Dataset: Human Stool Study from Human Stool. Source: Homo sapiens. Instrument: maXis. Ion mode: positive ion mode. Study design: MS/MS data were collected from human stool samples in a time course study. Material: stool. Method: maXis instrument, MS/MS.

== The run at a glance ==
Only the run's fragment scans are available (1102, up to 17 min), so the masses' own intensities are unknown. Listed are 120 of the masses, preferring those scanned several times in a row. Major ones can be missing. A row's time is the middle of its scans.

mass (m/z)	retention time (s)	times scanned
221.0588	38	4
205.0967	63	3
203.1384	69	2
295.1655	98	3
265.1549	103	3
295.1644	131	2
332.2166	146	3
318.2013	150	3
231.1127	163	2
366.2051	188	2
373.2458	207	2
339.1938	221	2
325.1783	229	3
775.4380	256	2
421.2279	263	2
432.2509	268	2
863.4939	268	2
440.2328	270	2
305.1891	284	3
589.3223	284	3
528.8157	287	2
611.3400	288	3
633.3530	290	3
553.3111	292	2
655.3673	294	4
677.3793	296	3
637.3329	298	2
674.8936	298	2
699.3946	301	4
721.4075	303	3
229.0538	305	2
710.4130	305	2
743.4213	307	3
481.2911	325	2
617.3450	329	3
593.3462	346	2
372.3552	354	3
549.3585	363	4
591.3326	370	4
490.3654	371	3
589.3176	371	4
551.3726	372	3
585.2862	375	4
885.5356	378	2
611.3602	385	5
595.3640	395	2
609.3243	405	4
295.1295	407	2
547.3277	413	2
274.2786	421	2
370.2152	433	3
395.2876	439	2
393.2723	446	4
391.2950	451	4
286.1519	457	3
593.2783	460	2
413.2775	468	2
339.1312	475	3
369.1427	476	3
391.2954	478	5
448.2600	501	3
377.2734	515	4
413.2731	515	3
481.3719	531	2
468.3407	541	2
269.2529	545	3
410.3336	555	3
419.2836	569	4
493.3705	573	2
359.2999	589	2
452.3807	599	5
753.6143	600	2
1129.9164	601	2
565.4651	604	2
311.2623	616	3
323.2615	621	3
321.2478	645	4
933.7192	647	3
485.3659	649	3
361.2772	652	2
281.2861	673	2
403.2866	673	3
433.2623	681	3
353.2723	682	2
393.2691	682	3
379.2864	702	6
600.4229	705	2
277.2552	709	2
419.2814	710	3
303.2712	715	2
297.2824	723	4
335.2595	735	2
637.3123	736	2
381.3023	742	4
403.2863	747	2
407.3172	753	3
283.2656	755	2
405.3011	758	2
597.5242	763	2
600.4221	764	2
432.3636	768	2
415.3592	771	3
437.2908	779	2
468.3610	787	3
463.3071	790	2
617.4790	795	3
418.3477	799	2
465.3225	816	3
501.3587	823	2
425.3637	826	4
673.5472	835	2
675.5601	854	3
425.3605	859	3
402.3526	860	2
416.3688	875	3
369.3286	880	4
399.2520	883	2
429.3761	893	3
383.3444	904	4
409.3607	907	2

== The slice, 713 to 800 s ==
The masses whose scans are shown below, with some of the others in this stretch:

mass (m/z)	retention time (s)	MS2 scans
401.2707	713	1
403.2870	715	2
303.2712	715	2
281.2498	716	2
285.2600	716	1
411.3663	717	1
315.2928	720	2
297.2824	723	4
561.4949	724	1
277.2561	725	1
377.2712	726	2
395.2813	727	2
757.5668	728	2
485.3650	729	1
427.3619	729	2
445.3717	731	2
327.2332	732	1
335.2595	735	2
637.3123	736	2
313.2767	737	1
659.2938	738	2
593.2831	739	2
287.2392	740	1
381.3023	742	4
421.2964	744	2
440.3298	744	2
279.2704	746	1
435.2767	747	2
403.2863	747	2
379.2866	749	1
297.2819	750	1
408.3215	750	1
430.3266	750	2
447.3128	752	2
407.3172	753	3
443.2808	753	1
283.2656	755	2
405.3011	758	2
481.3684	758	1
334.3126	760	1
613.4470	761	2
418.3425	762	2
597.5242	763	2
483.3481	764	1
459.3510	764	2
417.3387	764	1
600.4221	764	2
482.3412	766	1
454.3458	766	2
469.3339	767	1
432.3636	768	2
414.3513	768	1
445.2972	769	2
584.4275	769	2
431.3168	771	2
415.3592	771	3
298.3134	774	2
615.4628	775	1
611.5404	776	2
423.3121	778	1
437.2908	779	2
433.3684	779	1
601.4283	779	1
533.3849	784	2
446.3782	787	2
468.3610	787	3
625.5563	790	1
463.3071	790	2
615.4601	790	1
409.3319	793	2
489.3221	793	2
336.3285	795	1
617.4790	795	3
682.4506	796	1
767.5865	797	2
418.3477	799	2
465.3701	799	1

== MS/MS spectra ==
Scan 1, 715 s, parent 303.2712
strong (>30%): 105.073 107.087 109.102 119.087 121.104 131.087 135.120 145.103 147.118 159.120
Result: Best ion formula, uncertain: C21H35O+. A better scan would help confirm this. (p = 0.72).
Annotated peaks: m/z 147.118 C11H15+; m/z 145.103 C11H13+; m/z 131.087 C10H11+; m/z 119.087 C9H11+; m/z 109.102 C8H13+; m/z 107.087 C8H11+

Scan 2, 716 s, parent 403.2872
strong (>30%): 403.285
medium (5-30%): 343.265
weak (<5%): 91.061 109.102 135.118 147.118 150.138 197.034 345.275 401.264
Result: Best ion formula, uncertain: C25H39O4+. A better scan would help confirm this.

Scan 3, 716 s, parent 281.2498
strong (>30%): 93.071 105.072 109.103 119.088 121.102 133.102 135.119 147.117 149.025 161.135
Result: The ion is C18H33O2+. A better scan would help confirm this. (p = 0.97).
Annotated peaks: m/z 147.117 C11H15+; m/z 135.119 C10H15+; m/z 133.102 C10H13+; m/z 121.102 C9H13+; m/z 109.103 C8H13+; m/z 93.071 C7H9+

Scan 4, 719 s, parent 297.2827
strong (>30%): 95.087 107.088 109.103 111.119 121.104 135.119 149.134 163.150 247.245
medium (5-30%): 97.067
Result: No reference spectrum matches. Formula: undetermined. By mass alone: 109.103 C8H13+, 95.087 C7H11+.

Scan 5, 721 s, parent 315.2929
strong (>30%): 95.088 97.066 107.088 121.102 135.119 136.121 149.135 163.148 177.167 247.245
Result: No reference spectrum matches. Formula: undetermined.

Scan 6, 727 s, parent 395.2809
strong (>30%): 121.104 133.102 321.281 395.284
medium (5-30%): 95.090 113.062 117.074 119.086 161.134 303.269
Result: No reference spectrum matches. Formula: undetermined. Neutral losses: C2H2O3 to 321.281. By mass alone: 113.062 C6H9O2+.

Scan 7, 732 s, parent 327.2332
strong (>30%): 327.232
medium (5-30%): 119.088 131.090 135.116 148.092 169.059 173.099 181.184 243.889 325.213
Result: Best ion formula, uncertain: C20H32NaO2+. A better scan would help confirm this. Some main peaks are unassigned, so the spectrum may be mixed.

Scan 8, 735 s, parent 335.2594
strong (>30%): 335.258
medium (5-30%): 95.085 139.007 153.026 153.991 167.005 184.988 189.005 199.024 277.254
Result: Best ion formula, uncertain: C19H36NaO3+. Another ion of the same compound would help confirm this. Some main peaks are unassigned, so the spectrum may be mixed.

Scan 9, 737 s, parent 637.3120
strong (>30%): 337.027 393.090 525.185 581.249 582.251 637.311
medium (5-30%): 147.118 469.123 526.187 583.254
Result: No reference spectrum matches. Candidate ion formulas, none certain: C29H49O15+, score 0.12. Neutral losses: C4H8 to 581.249.

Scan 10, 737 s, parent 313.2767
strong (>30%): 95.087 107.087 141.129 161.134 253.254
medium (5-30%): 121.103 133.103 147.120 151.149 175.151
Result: Best ion formula, uncertain: C19H37O3+. A better scan would help confirm this.

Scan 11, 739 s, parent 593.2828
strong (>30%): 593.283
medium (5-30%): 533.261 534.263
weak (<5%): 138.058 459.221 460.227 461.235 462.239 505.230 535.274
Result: Best ion formula, uncertain: C35H37N4O5+. A better scan would help confirm this. (p = 0.53).
Annotated peaks: m/z 593.283 precursor; m/z 535.274 C33H35N4O3+; m/z 533.261 C33H33N4O3+; m/z 461.235 C30H29N4O+

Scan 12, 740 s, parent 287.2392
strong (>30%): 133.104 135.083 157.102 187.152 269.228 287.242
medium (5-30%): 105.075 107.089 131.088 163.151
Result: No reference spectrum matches. Formula: undetermined. Neutral losses: H2O to 269.228.

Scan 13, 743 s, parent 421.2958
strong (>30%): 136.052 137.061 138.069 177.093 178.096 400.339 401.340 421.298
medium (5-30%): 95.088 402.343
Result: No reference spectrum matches. Formula: undetermined.

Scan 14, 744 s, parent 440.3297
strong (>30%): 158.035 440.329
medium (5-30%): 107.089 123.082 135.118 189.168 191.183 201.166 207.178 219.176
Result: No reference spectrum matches. Formula: undetermined. By mass alone: 135.118 C10H15+, 123.082 C8H11O+.

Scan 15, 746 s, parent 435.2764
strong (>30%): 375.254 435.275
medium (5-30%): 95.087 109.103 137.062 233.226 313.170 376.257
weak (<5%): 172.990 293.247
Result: Best ion formula, uncertain: C25H39O6+. (p = 0.53).
Annotated peaks: m/z 435.275 precursor; m/z 375.254 C23H35O4+; m/z 293.247 C19H33O2+; m/z 233.226 C17H29+; m/z 109.103 C8H13+; m/z 95.087 C7H11+

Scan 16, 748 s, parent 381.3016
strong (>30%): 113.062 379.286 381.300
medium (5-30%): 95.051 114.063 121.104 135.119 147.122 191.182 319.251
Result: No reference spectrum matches. Formula: undetermined. By mass alone: 95.051 C6H7O+.

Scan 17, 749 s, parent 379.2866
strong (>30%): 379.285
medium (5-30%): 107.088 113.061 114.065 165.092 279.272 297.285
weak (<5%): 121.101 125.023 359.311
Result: Best ion formula, uncertain: C23H39O4+. A better scan would help confirm this.

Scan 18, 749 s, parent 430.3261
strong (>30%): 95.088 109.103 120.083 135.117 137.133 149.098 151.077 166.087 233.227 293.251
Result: Best ion formula, uncertain: C27H44NO3+. A better scan would help confirm this. Some main peaks are unassigned, so the spectrum may be mixed.

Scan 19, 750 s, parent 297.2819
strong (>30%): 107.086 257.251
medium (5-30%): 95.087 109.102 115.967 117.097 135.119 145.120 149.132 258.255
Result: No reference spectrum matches. Candidate ion formulas, none certain: C19H37O2+, score 0.32. By mass alone: 109.102 C8H13+, 95.087 C7H11+.

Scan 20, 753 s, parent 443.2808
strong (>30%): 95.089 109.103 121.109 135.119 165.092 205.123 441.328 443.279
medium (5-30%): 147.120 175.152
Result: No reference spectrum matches. Formula: undetermined.

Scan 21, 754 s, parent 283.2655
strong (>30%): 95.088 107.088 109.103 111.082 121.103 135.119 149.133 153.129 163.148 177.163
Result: The ion is C18H35O2+. A better scan would help confirm this. Some main peaks are unassigned, so the spectrum may be mixed.

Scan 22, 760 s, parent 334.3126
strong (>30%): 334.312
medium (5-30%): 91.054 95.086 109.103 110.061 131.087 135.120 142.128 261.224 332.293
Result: Best ion formula, uncertain: C22H40NO+. A better scan would help confirm this.

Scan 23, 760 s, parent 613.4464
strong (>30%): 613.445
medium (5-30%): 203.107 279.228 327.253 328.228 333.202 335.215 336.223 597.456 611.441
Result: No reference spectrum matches. Formula: undetermined.

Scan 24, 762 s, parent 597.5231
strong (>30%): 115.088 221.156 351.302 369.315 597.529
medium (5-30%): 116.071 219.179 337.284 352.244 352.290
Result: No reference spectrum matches. Formula: undetermined. By mass alone: 116.071 C5H10NO2+, 115.088 C5H11N2O+.

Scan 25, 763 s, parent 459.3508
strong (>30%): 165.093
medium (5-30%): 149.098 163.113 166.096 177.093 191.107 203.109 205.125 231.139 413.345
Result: C29H47O4+; most likely C29H46O4 as [M+H]+. No structure assigned. Some main peaks are unassigned, so the spectrum may be mixed.

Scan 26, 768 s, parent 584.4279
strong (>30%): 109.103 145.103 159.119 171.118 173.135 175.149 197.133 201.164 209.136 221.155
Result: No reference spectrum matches. Formula: undetermined. By mass alone: 109.103 C8H13+.

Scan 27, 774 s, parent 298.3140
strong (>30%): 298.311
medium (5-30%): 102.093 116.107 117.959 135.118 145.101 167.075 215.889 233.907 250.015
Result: Best ion formula, uncertain: C19H40NO+. A better scan would help confirm this.

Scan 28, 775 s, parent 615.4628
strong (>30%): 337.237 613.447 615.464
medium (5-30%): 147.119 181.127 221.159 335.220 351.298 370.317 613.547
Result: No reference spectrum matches. Formula: undetermined.

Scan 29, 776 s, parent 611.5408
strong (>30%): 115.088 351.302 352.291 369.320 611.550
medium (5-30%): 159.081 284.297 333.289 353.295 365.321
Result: C36H71N2O5+; most likely C36H70N2O5 as [M+H]+. No structure assigned. (p = 0.88). Class: Carboxylic acids and derivatives. A better scan would help confirm this.
Possible structures for C36H70N2O5 [M+H]+ (probability): CCCCCCCCCCCCCC(CC(=O)NC(CCCN)C(=O)O)OC(=O)CCCCCCCCCCCC(C)C (in silico) 0.06; NAOrn 15:0/16:0, CCCCCCCCCCCCCCC(=O)OC(CCCCCCCC)CCCCCCC(=O)NC(CCCN)C(=O)O 0.06; CCCCCCCCCCCCCCC(=O)OC(CCCCCCCCCCCCC)CC(=O)NC(CCCN)C(=O)O (in silico) 0.03; other 0.85
Annotated peaks: m/z 351.302 C21H39N2O2+; m/z 333.289 C21H37N2O+; m/z 284.297 C18H38NO+; m/z 159.081 C11H11O+; m/z 115.088 C5H11N2O+

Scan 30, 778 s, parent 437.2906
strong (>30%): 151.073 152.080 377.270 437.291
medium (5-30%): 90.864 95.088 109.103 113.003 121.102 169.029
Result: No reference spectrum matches. Formula: undetermined. Neutral losses: C2H4O2 to 377.270. By mass alone: 121.102 C9H13+, 109.103 C8H13+.

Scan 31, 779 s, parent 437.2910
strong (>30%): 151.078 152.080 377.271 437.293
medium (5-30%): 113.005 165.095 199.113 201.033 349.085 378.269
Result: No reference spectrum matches. Formula: undetermined. Neutral losses: C2H4O2 to 377.271.

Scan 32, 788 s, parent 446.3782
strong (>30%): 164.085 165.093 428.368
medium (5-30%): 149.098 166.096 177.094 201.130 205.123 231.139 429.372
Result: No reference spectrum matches. Formula: undetermined. Neutral losses: H2O to 428.368.

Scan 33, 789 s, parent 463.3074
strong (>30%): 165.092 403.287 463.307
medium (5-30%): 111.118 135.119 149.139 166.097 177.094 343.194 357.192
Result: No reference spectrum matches. Formula: undetermined. Neutral losses: C2H4O2 to 403.287. By mass alone: 149.139 C5H17N4O+, 135.119 C10H15+, 111.118 C8H15+.

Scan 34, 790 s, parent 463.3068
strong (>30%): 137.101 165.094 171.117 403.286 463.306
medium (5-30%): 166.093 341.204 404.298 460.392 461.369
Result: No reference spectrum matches. Formula: undetermined. Neutral losses: C2H4O2 to 403.286.

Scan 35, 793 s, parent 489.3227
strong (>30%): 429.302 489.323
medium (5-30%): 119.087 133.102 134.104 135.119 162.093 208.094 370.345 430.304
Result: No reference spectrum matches. Formula: undetermined. Neutral losses: C2H4O2 to 429.302.

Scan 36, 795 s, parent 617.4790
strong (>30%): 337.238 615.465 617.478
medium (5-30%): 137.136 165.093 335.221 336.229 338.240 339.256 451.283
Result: Best ion formula, uncertain: C36H66NaO6+. A better scan would help confirm this. (p = 0.69).
Annotated peaks: m/z 617.478 precursor; m/z 339.256 C20H35O4+

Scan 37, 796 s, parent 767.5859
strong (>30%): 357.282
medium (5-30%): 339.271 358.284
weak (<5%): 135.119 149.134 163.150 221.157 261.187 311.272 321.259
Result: C48H79O7+; most likely C48H78O7 as [M+H]+. No structure assigned. (p = 0.88). Class: Steroids and steroid derivatives.
Possible structures for C48H78O7 [M+H]+ (probability): CC(CCC(=O)OC1CCC2(C)C(C1)CC(O)C1C2CCC2(C)C(C(C)CCC(=O)O)CCC12)C1CCC2C3C(O)CC4CC(O)CCC4(C)C3CCC12C 0.12; CC(CCC(=O)OC1CCC2(C)C(CCC3C2CC(O)C2(C)C(C(C)CCC(=O)O)CCC32)C1)C1CCC2C3CCC4CC(O)CCC4(C)C3CC(O)C12C 0.08; CC(CCC(=O)O)C1CCC2C3C(O)CC4CC(OC(=O)CCC(C)C5CCC6C7CCC8CC(O)CCC8(C)C7CC(O)C56C)CCC4(C)C3CCC12C 0.03; CC(CCC(=O)OC1CCC2(C)C(C1)CC(O)C1C2CCC2(C)C(C(C)CCC(=O)O)CCC12)C1CCC2C3CC(O)C4CC(O)CCC4(C)C3CCC12C 0.03; CC(CCC(=O)OC1CC2CC(O)CCC2(C)C2CCC3(C)C(C(C)CCC(=O)O)CCC3C12)C1CCC2C3C(O)CC4CC(O)CCC4(C)C3CCC12C 0.03; other 0.71
Annotated peaks: m/z 357.282 C24H37O2+; m/z 339.271 C24H35O+; m/z 321.259 C24H33+; m/z 311.272 C23H35+; m/z 261.187 C17H25O2+

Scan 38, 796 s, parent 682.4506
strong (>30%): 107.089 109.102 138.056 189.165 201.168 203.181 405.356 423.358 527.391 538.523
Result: C44H60NO5+; most likely C44H59NO5 as [M+H]+. No structure assigned. A better scan would help confirm this. (p = 0.75).
Possible structures for C44H59NO5 [M+H]+ (probability): 7-Epizucchini factor A, CC1(COC(=O)c2ccccc2)CCC2(C)CCC3(C)C4=C(CCC3(C)C2C1)C1(C)CCC(OC(=O)c2ccc(N)cc2)C(C)(C)C1CC4O 0.30; other 0.70
Annotated peaks: m/z 527.391 C37H51O2+; m/z 423.358 C30H47O+; m/z 203.181 C15H23+; m/z 189.165 C14H21+; m/z 138.056 C7H8NO2+; m/z 109.102 C8H13+

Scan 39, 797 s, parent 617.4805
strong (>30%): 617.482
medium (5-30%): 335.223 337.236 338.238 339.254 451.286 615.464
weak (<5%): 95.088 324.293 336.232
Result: Best ion formula, uncertain: C36H66NaO6+. A better scan would help confirm this.

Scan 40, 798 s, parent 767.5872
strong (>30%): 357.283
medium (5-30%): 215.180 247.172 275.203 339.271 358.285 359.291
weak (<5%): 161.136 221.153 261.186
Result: C48H79O7+; most likely C48H78O7 as [M+H]+. No structure assigned. (p = 0.88). Class: Steroids and steroid derivatives.
Possible structures for C48H78O7 [M+H]+ (probability): CC(CCC(=O)OC1CCC2(C)C(C1)CC(O)C1C2CCC2(C)C(C(C)CCC(=O)O)CCC12)C1CCC2C3C(O)CC4CC(O)CCC4(C)C3CCC12C 0.12; CC(CCC(=O)OC1CCC2(C)C(CCC3C2CC(O)C2(C)C(C(C)CCC(=O)O)CCC32)C1)C1CCC2C3CCC4CC(O)CCC4(C)C3CC(O)C12C 0.08; CC(CCC(=O)O)C1CCC2C3C(O)CC4CC(OC(=O)CCC(C)C5CCC6C7CCC8CC(O)CCC8(C)C7CC(O)C56C)CCC4(C)C3CCC12C 0.03; CC(CCC(=O)OC1CCC2(C)C(C1)CC(O)C1C2CCC2(C)C(C(C)CCC(=O)O)CCC12)C1CCC2C3CC(O)C4CC(O)CCC4(C)C3CCC12C 0.03; CC(CCC(=O)OC1CC2CC(O)CCC2(C)C2CCC3(C)C(C(C)CCC(=O)O)CCC3C12)C1CCC2C3C(O)CC4CC(O)CCC4(C)C3CCC12C 0.03; other 0.71
Annotated peaks: m/z 357.283 C24H37O2+; m/z 339.271 C24H35O+; m/z 275.203 C18H27O2+; m/z 261.186 C17H25O2+; m/z 247.172 C16H23O2+; m/z 221.153 C14H21O2+; m/z 215.180 C16H23+

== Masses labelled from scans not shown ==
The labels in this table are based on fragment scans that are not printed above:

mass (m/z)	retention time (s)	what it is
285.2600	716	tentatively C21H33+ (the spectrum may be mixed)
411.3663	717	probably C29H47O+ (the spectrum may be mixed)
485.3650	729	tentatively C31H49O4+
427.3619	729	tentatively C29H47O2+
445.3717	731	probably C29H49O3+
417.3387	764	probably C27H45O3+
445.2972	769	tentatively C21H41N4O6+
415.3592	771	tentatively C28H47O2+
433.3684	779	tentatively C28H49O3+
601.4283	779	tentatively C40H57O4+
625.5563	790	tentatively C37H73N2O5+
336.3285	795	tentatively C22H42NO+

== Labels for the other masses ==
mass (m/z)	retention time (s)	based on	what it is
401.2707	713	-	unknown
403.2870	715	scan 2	tentatively C25H39O4+
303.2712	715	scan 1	tentatively C21H35O+
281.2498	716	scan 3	probably C18H33O2+
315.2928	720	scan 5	unknown
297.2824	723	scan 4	unknown
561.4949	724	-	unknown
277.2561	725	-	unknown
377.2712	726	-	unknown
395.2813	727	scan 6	unknown
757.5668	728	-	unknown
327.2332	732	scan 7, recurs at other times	tentatively C20H32NaO2+ (the spectrum may be mixed) (perhaps background, or a peak's tail)
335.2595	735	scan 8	tentatively C19H36NaO3+ (the spectrum may be mixed)
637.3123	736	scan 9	unknown
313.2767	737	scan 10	tentatively C19H37O3+
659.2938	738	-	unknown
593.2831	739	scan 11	tentatively C35H37N4O5+
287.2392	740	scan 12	unknown
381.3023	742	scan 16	unknown
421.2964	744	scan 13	unknown
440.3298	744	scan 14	unknown
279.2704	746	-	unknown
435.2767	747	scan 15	tentatively C25H39O6+
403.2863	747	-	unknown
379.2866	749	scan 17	tentatively C23H39O4+
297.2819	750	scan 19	unknown
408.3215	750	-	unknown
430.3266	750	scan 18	tentatively C27H44NO3+ (the spectrum may be mixed)
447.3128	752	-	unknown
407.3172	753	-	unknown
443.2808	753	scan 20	unknown
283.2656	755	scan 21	probably C18H35O2+ (the spectrum may be mixed)
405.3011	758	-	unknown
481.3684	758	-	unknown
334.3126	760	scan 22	tentatively C22H40NO+
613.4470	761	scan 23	unknown
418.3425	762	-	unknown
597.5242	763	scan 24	unknown
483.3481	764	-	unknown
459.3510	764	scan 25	probably C29H46O4 [M+H]+ (the spectrum may be mixed)
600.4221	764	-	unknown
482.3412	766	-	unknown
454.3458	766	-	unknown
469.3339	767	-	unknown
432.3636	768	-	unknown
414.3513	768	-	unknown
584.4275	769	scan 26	unknown
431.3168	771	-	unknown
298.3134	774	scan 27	tentatively C19H40NO+
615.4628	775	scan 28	unknown
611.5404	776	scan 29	probably C36H70N2O5 [M+H]+
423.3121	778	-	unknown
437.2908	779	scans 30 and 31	unknown
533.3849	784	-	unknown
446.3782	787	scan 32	unknown
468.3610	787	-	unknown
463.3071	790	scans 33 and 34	unknown
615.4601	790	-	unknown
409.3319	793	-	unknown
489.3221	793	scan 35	unknown
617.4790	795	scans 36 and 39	tentatively C36H66NaO6+
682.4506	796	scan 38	probably C44H59NO5 [M+H]+
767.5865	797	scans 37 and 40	probably C48H78O7 [M+H]+
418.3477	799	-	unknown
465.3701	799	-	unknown